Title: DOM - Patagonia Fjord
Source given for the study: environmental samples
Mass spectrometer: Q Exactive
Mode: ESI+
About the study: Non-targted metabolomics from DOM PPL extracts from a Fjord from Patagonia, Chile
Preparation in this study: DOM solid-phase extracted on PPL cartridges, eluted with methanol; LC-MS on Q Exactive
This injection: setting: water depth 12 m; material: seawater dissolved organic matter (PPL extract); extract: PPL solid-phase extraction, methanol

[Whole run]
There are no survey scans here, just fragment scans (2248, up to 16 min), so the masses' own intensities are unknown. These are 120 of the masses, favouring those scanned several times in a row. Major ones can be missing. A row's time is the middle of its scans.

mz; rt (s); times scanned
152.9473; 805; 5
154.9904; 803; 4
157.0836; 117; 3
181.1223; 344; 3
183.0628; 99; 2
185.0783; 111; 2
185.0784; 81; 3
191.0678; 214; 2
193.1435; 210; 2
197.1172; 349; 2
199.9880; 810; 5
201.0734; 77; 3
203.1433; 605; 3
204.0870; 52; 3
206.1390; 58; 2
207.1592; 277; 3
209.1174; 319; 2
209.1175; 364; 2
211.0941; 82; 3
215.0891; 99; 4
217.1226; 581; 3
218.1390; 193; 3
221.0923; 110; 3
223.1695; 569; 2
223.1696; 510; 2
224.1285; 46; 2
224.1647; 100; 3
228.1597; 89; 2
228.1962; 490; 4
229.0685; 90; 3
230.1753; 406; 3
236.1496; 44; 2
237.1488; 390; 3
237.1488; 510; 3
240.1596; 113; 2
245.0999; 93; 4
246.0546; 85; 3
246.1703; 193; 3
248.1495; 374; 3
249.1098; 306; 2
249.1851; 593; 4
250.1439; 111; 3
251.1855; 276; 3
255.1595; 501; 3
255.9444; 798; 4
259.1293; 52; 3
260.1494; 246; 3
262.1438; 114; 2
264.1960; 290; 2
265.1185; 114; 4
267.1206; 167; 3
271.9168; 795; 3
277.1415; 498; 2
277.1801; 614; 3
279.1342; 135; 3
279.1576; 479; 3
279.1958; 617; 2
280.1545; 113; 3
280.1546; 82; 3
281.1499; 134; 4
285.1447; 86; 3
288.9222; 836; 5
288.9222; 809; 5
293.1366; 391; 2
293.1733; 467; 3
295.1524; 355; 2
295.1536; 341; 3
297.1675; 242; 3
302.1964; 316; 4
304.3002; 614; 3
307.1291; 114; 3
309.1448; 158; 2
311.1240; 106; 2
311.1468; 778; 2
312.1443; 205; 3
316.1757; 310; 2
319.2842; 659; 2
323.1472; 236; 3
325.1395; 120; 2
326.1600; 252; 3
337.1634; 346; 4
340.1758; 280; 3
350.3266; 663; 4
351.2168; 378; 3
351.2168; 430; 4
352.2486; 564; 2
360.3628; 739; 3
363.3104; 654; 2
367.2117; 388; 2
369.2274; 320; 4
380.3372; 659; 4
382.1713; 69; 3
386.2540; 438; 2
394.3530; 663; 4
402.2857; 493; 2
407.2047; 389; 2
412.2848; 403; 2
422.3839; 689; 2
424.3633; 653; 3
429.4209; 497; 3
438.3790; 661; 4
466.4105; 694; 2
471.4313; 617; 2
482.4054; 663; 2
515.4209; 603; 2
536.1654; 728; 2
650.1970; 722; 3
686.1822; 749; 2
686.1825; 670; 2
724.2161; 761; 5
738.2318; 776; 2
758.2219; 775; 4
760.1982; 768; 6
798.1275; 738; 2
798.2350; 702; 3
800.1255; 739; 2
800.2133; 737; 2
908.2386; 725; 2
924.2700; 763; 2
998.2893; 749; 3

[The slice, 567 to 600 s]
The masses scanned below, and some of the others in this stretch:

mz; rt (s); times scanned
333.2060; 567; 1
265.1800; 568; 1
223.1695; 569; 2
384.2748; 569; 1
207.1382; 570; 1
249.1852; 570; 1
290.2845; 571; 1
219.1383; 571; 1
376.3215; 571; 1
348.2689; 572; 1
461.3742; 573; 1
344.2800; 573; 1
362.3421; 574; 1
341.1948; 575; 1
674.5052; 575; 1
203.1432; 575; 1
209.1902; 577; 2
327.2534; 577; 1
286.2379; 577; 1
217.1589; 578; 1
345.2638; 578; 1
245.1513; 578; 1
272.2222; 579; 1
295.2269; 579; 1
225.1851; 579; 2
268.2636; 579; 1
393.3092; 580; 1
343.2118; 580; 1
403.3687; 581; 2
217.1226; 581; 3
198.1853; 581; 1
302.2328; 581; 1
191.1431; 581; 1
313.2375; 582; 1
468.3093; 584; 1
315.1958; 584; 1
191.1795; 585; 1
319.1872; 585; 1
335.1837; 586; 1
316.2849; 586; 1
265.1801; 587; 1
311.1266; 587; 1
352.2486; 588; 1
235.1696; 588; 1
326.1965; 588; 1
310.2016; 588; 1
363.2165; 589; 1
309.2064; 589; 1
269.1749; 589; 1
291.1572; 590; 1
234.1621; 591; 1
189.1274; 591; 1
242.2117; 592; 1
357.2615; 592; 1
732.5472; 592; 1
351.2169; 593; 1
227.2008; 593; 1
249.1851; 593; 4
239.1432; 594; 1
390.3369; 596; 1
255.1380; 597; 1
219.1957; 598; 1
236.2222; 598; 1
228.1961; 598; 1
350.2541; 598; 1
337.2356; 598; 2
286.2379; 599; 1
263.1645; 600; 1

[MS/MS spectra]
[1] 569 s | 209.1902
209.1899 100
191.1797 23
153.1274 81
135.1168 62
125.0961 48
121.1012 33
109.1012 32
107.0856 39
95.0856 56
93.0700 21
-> Ion formula C14H25O+; adduct and structure open.
Peak assignments:
  93.0700 C7H9+ (loss of C7H16O)
  95.0856 C7H11+ (loss of C7H14O)
  107.0856 C8H11+ (loss of C6H14O)
  109.1012 C8H13+ (loss of C6H12O)
  125.0961 C8H13O+ (loss of C6H12)
  135.1168 C10H15+ (loss of C4H10O)
  153.1274 C10H17O+ (loss of C4H8)
  191.1797 C14H23+ (loss of H2O)
  209.1899 precursor

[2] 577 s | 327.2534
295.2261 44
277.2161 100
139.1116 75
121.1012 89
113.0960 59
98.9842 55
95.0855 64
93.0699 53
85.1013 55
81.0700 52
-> C19H35O4+; most likely C19H34O4 as [M+H]+. No structure assigned.
Peak assignments:
  81.0700 C6H9+
  85.1013 C6H13+
  93.0699 C7H9+
  95.0855 C7H11+
  113.0960 C7H13O+
  139.1116 C9H15O+ (loss of C10H20O3)
  277.2161 C18H29O2+
  295.2261 C18H31O3+ (loss of CH4O)

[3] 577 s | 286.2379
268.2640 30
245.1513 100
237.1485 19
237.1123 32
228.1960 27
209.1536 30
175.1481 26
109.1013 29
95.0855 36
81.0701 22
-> Ion formula C16H32NO3+; adduct and structure open. This scan alone may not settle the call.
Peak assignments:
  81.0701 C6H9+
  95.0855 C7H11+ (loss of C9H21NO3)
  109.1013 C8H13+ (loss of C8H19NO3)
  175.1481 C13H19+
  209.1536 C13H21O2+
  228.1960 C13H26NO2+ (loss of C3H6O)

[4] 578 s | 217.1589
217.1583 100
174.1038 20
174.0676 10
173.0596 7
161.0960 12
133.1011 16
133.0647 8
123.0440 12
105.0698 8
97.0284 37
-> Ion formula C15H21O+; adduct and structure open.
Peak assignments:
  105.0698 C8H9+ (loss of C7H12O)
  133.0647 C9H9O+ (loss of C6H12)
  133.1011 C10H13+ (loss of C5H8O)
  161.0960 C11H13O+ (loss of C4H8)
  174.1038 C12H14O+•
  217.1583 precursor

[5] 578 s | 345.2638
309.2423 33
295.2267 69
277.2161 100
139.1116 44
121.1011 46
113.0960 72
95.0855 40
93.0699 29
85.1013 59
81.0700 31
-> Tentatively the lipid FA 18:1;O3 methyl ester (C19H36O5, [M+H]+).
Peak assignments:
  81.0700 C6H9+
  85.1013 C6H13+
  93.0699 C7H9+
  95.0855 C7H11+
  113.0960 C7H13O+
  139.1116 C9H15O+
  277.2161 C18H29O2+
  295.2267 C18H31O3+
  309.2423 C19H33O3+ (loss of 2 H2O)

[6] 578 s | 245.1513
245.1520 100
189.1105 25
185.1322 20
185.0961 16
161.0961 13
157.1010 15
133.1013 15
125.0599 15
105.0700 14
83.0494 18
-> C14H22NaO2+; most likely C14H22O2 as [M+Na]+. No structure assigned. This ion alone may not settle the call.
Peak assignments:
  83.0494 C5H7O+ (loss of C9H15NaO)
  105.0700 C8H9+ (loss of C6H13NaO2)
  125.0599 C7H9O2+ (loss of C7H13Na)
  133.1013 C10H13+ (loss of C4H9NaO2)
  157.1010 C12H13+
  161.0961 C11H13O+
  185.1322 C14H17+
  245.1520 precursor

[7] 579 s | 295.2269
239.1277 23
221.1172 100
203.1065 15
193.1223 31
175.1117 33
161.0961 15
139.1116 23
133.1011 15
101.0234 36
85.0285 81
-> Ion formula C18H31O3+; adduct and structure open. This ion alone may not settle the call.
Peak assignments:
  85.0285 C4H5O2+
  101.0234 C4H5O3+ (loss of C14H26)
  133.1011 C10H13+ (loss of C8H18O3)
  139.1116 C9H15O+ (loss of C9H16O2)
  161.0961 C11H13O+
  193.1223 C12H17O2+ (loss of C6H14O)

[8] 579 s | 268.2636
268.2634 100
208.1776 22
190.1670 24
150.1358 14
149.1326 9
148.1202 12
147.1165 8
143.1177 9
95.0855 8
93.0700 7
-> Best ion formula, uncertain: C17H34NO+. This ion alone may not settle the call.

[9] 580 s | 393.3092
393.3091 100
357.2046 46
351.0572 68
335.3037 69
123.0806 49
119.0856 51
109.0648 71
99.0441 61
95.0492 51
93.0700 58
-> Tentatively Myristamidopropyl betaine, CCCCCCCCCCCCCC(=O)NCCC[N+](C)(C)CC(=O)[O-] or a related isomer (C21H42N2O3, [M+Na]+). This scan alone may not settle the call.
Peak assignments:
  93.0700 C7H9+
  95.0492 C6H7O+
  99.0441 C5H7O2+
  109.0648 C7H9O+
  119.0856 C9H11+
  335.3037 C19H40N2NaO+ (loss of C2H2O2)
  393.3091 precursor

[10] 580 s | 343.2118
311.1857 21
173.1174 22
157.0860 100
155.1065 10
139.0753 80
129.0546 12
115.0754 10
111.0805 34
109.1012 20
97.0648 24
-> Ion formula C18H31O6+; adduct and structure open.
Peak assignments:
  97.0648 C6H9O+
  109.1012 C8H13+
  111.0805 C7H11O+
  115.0754 C6H11O2+
  129.0546 C6H9O3+
  139.0753 C8H11O2+
  155.1065 C9H15O2+ (loss of C9H16O4)
  157.0860 C8H13O3+ (loss of C10H18O3)
  173.1174 C9H17O3+ (loss of C9H14O3)
  311.1857 C17H27O5+ (loss of CH4O)

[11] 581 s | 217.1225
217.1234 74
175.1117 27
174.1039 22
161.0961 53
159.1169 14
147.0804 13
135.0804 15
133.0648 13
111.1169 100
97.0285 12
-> Ion formula C14H17O2+; adduct and structure open.
Peak assignments:
  97.0285 C5H5O2+ (loss of C9H12)
  133.0648 C9H9O+ (loss of C5H8O)
  135.0804 C9H11O+ (loss of C5H6O)
  147.0804 C10H11O+ (loss of C4H6O)
  159.1169 C12H15+ (loss of C2H2O2)
  161.0961 C11H13O+ (loss of C3H4O)
  174.1039 C12H14O+•
  175.1117 C12H15O+ (loss of C2H2O)
  217.1234 precursor

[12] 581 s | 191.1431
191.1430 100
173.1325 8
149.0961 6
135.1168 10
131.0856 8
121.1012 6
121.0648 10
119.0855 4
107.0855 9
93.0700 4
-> Ion formula C13H19O+; adduct and structure open.
Peak assignments:
  93.0700 C7H9+ (loss of C6H10O)
  107.0855 C8H11+ (loss of C5H8O)
  119.0855 C9H11+ (loss of C4H8O)
  121.0648 C8H9O+ (loss of C5H10)
  131.0856 C10H11+ (loss of C3H8O)
  135.1168 C10H15+ (loss of C3H4O)
  149.0961 C10H13O+ (loss of C3H6)
  173.1325 C13H17+ (loss of H2O)
  191.1430 precursor

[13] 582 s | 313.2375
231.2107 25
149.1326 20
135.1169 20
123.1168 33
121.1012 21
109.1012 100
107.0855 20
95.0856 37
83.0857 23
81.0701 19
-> Ion formula C18H33O4+; adduct and structure open.
Peak assignments:
  81.0701 C6H9+
  83.0857 C6H11+
  95.0856 C7H11+
  107.0855 C8H11+
  109.1012 C8H13+
  123.1168 C9H15+ (loss of C9H18O4)
  135.1169 C10H15+ (loss of C8H18O4)
  149.1326 C11H17+ (loss of C7H16O4)
  231.2107 C17H27+

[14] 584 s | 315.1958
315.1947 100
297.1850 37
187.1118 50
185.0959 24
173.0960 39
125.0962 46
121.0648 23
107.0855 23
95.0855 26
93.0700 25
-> Ion formula C20H27O3+; adduct and structure open.
Peak assignments:
  93.0700 C7H9+
  95.0855 C7H11+
  107.0855 C8H11+
  121.0648 C8H9O+ (loss of C12H18O2)
  125.0962 C8H13O+ (loss of C12H14O2)
  173.0960 C12H13O+ (loss of C8H14O2)
  185.0959 C13H13O+ (loss of C7H14O2)
  187.1118 C13H15O+ (loss of C7H12O2)
  297.1850 C20H25O2+ (loss of H2O)
  315.1947 precursor

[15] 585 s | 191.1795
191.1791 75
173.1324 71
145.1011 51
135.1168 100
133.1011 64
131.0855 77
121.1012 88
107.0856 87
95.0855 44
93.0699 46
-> Ion formula C14H23+; adduct and structure open.
Peak assignments:
  93.0699 C7H9+ (loss of C7H14)
  95.0855 C7H11+ (loss of C7H12)
  107.0856 C8H11+ (loss of C6H12)
  133.1011 C10H13+ (loss of C4H10)
  135.1168 C10H15+ (loss of C4H8)
  191.1791 precursor

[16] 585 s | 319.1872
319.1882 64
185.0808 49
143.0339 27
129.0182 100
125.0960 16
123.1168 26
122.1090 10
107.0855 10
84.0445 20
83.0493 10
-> Best ion formula, uncertain: C17H28NaO4+. This ion alone may not settle the call.
Peak assignments:
  83.0493 C5H7O+
  107.0855 C8H11+
  123.1168 C9H15+ (loss of C8H13NaO4)
  125.0960 C8H13O+ (loss of C9H15NaO3)
  129.0182 C5H5O4+ (loss of C12H23Na)
  143.0339 C6H7O4+ (loss of C11H21Na)
  185.0808 C9H13O4+ (loss of C8H15Na)
  319.1882 precursor

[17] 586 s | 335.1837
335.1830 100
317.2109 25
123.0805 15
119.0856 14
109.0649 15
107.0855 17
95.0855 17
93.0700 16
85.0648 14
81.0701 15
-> C17H28NaO5+; most likely C17H28O5 as [M+Na]+. No structure assigned. This scan alone may not settle the call.
Peak assignments:
  81.0701 C6H9+
  85.0648 C5H9O+
  93.0700 C7H9+
  95.0855 C7H11+
  107.0855 C8H11+
  109.0649 C7H9O+
  119.0856 C9H11+
  335.1830 precursor

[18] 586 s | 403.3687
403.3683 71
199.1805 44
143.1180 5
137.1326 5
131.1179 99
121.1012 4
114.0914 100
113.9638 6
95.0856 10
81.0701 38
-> C26H47N2O+; most likely C26H46N2O as [M+H]+. No structure assigned.
Candidates for C26H46N2O [M+H]+, with the chance of each:
  CC(=O)NCCCCN(CC=C(C)C)CC=C(C)CCC=C(C)CCC=C(C)C (in silico) 0.16
  not listed 0.84
Peak assignments:
  81.0701 C6H9+
  95.0856 C7H11+
  114.0914 C6H12NO+
  131.1179 C6H15N2O+
  137.1326 C10H17+
  143.1180 C7H15N2O+
  199.1805 C11H23N2O+
  403.3683 precursor

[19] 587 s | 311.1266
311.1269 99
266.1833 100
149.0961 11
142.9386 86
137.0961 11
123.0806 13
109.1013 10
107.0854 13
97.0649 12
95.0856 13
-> Fragments with one fitting formula: 149.0961 C10H13O+, 137.0961 C9H13O+, 109.1013 C8H13+, 107.0854 C8H11+, 97.0649 C6H9O+, 95.0856 C7H11+. Formula: undetermined. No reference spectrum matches.

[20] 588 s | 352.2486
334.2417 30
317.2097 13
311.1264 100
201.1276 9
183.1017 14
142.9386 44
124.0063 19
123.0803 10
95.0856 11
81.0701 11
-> Ion formula C20H34NO4+; adduct and structure open. Much of the strong signal is not assigned to this ion.

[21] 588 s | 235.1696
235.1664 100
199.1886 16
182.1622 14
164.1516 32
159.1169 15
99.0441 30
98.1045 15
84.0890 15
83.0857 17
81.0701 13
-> Fragments with one fitting formula: 159.1169 C12H15+, 99.0441 C5H7O2+, 83.0857 C6H11+, 81.0701 C6H9+. Formula: undetermined. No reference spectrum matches.

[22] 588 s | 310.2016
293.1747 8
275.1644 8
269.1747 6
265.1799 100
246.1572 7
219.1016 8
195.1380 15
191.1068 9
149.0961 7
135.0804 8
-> Ion formula C17H28NO4+; adduct and structure open.
Peak assignments:
  135.0804 C9H11O+ (loss of C8H17NO3)
  149.0961 C10H13O+ (loss of C7H15NO3)
  191.1068 C12H15O2+ (loss of C5H13NO2)
  195.1380 C12H19O2+ (loss of C5H9NO2)
  265.1799 C16H25O3+ (loss of CH3NO)
  269.1747 C15H25O4+ (loss of C2H3N)
  275.1644 C17H23O3+ (loss of H2O + NH3)
  293.1747 C17H25O4+ (loss of NH3)

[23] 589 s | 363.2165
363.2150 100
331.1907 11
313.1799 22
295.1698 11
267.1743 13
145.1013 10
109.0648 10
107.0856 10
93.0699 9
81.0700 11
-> C21H31O5+; most likely C21H30O5 as [M+H]+. No structure assigned.
Peak assignments:
  81.0700 C6H9+
  93.0699 C7H9+
  107.0856 C8H11+
  109.0648 C7H9O+
  145.1013 C11H13+
  267.1743 C19H23O+
  295.1698 C20H23O2+
  313.1799 C20H25O3+
  331.1907 C20H27O4+ (loss of CH4O)
  363.2150 precursor

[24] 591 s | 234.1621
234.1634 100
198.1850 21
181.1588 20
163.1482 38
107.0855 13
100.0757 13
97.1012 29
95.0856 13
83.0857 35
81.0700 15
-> Best ion formula, uncertain: C12H25ClNO+.
Peak assignments:
  81.0700 C6H9+
  83.0857 C6H11+ (loss of C6H14ClNO)
  95.0856 C7H11+
  97.1012 C7H13+ (loss of C5H12ClNO)
  100.0757 C5H10NO+ (loss of C7H15Cl)
  107.0855 C8H11+
  198.1850 C12H24NO+ (loss of HCl)
  234.1634 precursor

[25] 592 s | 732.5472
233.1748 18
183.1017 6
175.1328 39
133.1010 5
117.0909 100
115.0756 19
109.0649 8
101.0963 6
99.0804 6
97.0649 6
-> Tentatively PPG (12), CC(O)COC(C)COC(C)COC(C)COC(C)COC(C)COC(C)COC(C)COC(C)COC(C)COC(C)COC(C)CO (C36H74O13, [M+NH4]+).
Candidates for C36H74O13 [M+NH4]+, with the chance of each:
  PPG (12), CC(O)COC(C)COC(C)COC(C)COC(C)COC(C)COC(C)COC(C)COC(C)COC(C)COC(C)COC(C)CO 0.64
  OCCCOCCCOCCCOCCCOCCCOCCCOCCCOCCCOCCCOCCCOCCCOCCCO 0.05
  not listed 0.31
Peak assignments:
  97.0649 C6H9O+
  99.0804 C6H11O+
  101.0963 C6H13O+
  109.0649 C7H9O+
  115.0756 C6H11O2+
  117.0909 C6H13O2+
  133.1010 C10H13+
  175.1328 C9H19O3+
  183.1017 C10H15O3+
  233.1748 C12H25O4+

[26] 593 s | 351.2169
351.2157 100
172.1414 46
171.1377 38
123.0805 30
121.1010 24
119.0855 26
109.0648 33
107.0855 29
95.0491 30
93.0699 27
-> C20H31O5+; most likely C20H30O5 as [M+H]+. No structure assigned.
Peak assignments:
  93.0699 C7H9+
  95.0491 C6H7O+
  107.0855 C8H11+
  109.0648 C7H9O+
  119.0855 C9H11+
  171.1377 C10H19O2+ (loss of C10H12O3)
  351.2157 precursor

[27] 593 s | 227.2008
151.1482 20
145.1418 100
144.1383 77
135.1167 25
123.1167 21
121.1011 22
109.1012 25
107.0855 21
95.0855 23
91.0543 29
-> C14H27O2+; most likely C14H26O2 as [M+H]+. No structure assigned.
Candidates for C14H26O2 [M+H]+, with the chance of each:
  14-hydroxytetradec-9-en-2-one, CC(=O)CCCCCCC=CCCCCO 0.26
  not listed 0.74
Peak assignments:
  91.0543 C7H7+
  95.0855 C7H11+ (loss of C7H16O2)
  107.0855 C8H11+
  109.1012 C8H13+ (loss of C6H14O2)
  123.1167 C9H15+ (loss of C5H12O2)
  151.1482 C11H19+ (loss of C3H8O2)

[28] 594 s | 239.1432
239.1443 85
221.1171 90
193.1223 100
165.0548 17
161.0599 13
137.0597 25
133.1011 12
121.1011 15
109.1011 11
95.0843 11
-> Best ion formula, uncertain: C17H19O+. This spectrum alone may not be enough to confirm it. Much of the strong signal is not assigned to this ion.

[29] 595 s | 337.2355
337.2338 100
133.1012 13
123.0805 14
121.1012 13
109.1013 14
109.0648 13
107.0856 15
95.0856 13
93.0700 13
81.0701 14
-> Best ion formula, uncertain: C18H34NaO4+. This spectrum alone may not be enough to confirm it.
Peak assignments:
  81.0701 C6H9+
  93.0700 C7H9+
  95.0856 C7H11+
  107.0856 C8H11+
  109.0648 C7H9O+
  109.1013 C8H13+
  133.1012 C10H13+
  337.2338 precursor

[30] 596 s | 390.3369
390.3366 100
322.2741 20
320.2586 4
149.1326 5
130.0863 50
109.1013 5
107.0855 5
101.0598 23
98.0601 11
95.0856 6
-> C25H44NO2+; most likely C25H43NO2 as [M+H]+. No structure assigned.
Peak assignments:
  95.0856 C7H11+
  98.0601 C5H8NO+
  101.0598 C5H9O2+
  107.0855 C8H11+
  109.1013 C8H13+
  130.0863 C6H12NO2+
  149.1326 C11H17+
  320.2586 C20H34NO2+ (loss of C5H10)
  322.2741 C20H36NO2+ (loss of C5H8)
  390.3366 precursor

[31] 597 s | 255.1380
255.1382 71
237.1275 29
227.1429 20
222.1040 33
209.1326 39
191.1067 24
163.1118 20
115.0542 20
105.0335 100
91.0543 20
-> Ion formula C17H19O2+; adduct and structure open.
Peak assignments:
  91.0543 C7H7+ (loss of C10H12O2)
  105.0335 C7H5O+ (loss of C10H14O)
  115.0542 C9H7+ (loss of C8H12O2)
  163.1118 C11H15O+ (loss of C6H4O)
  191.1067 C12H15O2+ (loss of C5H4)
  209.1326 C16H17+ (loss of CH2O2)
  222.1040 C16H14O+•
  227.1429 C16H19O+ (loss of CO)
  237.1275 C17H17O+ (loss of H2O)
  255.1382 precursor

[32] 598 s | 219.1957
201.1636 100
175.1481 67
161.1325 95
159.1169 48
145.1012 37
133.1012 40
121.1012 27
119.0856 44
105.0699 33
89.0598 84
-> C12H27O3+; most likely C12H26O3 as [M+H]+. No structure assigned. Much of the strong signal is not assigned to this ion.

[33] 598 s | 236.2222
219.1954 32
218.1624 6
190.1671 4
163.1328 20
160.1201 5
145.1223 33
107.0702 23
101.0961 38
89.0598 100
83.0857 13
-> Appears at about the same time as scan 32, and the two masses fit one molecule, C12H26O3, as [M+H]+ there and [M+NH4]+ here. Likely 1-[2-(2-butoxyethoxy)ethoxy]butane, CCCCOCCOCCOCCCC (C12H26O3, [M+NH4]+). Likely class: Organooxygen compounds.
Candidates for C12H26O3 [M+NH4]+, with the chance of each:
  1-[2-(2-butoxyethoxy)ethoxy]butane, CCCCOCCOCCOCCCC 0.79
  not listed 0.21
Peak assignments:
  83.0857 C6H11+
  101.0961 C6H13O+ (piece *CCOCCCC)
  107.0702 C4H11O3+ (loss of C8H19N)
  163.1328 C8H19O3+ (piece *OCCOCCOCCCC)
  219.1954 C12H27O3+ (loss of NH3)

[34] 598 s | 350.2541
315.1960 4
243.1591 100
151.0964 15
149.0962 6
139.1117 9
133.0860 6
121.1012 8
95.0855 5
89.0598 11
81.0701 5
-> Best ion formula, uncertain: C17H36NO6+. This ion alone may not settle the call. Much of the strong signal is not assigned to this ion.

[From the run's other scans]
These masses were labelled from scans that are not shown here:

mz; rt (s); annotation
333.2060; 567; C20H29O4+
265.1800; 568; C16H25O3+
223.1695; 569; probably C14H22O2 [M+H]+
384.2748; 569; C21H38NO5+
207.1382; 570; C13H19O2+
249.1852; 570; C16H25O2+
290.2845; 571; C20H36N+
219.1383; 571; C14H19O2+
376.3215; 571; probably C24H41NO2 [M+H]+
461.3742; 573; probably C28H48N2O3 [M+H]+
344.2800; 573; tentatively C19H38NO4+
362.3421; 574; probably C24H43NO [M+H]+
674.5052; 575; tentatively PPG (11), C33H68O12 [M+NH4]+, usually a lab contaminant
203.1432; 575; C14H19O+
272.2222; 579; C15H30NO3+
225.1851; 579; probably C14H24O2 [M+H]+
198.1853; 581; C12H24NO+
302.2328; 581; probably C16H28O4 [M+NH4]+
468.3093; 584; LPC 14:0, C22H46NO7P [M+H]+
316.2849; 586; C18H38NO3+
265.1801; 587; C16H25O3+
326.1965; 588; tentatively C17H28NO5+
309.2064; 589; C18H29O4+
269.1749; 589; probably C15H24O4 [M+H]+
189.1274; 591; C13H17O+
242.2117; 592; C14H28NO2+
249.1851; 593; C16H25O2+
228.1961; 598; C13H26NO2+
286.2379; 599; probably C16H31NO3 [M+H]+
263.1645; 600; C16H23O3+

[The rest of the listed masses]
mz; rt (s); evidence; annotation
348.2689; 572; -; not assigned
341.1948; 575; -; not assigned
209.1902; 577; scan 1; C14H25O+
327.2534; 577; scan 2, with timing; probably [M+H-H2O]+ of the molecule that gives 345.2638 (tentatively FA 18:1;O3 methyl ester)
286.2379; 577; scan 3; probably C16H32NO3+
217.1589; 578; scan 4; C15H21O+
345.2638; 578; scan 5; tentatively FA 18:1;O3 methyl ester, C19H36O5 [M+H]+
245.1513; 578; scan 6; probably C14H22O2 [M+Na]+
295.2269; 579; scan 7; probably C18H31O3+
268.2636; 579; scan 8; tentatively C17H34NO+
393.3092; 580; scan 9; tentatively Myristamidopropyl betaine or an isomer, C21H42N2O3 [M+Na]+, usually a lab contaminant
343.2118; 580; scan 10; C18H31O6+
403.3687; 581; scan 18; probably C26H46N2O [M+H]+
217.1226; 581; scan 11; C14H17O2+
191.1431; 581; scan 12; C13H19O+
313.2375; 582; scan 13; C18H33O4+
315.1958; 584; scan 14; C20H27O3+
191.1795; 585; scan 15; C14H23+
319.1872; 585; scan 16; tentatively C17H28NaO4+
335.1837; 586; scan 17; probably C17H28O5 [M+Na]+
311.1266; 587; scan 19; not assigned
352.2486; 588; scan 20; probably C20H34NO4+ (the spectrum may be mixed)
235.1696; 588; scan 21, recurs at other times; not assigned (perhaps background, or a peak's tail)
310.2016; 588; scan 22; C17H28NO4+
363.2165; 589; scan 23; probably C21H30O5 [M+H]+
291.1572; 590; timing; probably [M+Na]+ of the molecule that gives 269.1749 (C15H24O4)
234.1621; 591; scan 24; tentatively C12H25ClNO+
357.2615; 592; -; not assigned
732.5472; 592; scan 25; tentatively PPG (12), C36H74O13 [M+NH4]+, usually a lab contaminant
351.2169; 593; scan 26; probably C20H30O5 [M+H]+
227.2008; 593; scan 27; probably C14H26O2 [M+H]+
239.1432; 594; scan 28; tentatively C17H19O+ (the spectrum may be mixed)
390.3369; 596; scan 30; probably C25H43NO2 [M+H]+
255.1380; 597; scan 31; C17H19O2+
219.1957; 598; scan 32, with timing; probably [M+H]+ of the molecule that gives 236.2222 (likely 1-[2-(2-butoxyethoxy)ethoxy]butane), usually a lab contaminant
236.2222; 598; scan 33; likely 1-[2-(2-butoxyethoxy)ethoxy]butane, C12H26O3 [M+NH4]+, usually a lab contaminant
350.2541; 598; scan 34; tentatively C17H36NO6+ (the spectrum may be mixed)
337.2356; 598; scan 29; tentatively C18H34NaO4+

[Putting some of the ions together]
- At 578 s, 2 masses probably come from one molecule, tentatively FA 18:1;O3 methyl ester (C19H36O5): 345.2638 [M+H]+ and 327.2534 [M+H-H2O]+.
- At 589 s, 2 masses probably come from one molecule, C15H24O4: 269.1749 [M+H]+ and 291.1572 [M+Na]+.
- At 598 s, 2 masses probably come from one molecule, likely 1-[2-(2-butoxyethoxy)ethoxy]butane (C12H26O3), usually a lab contaminant: 236.2222 [M+NH4]+ and 219.1957 [M+H]+.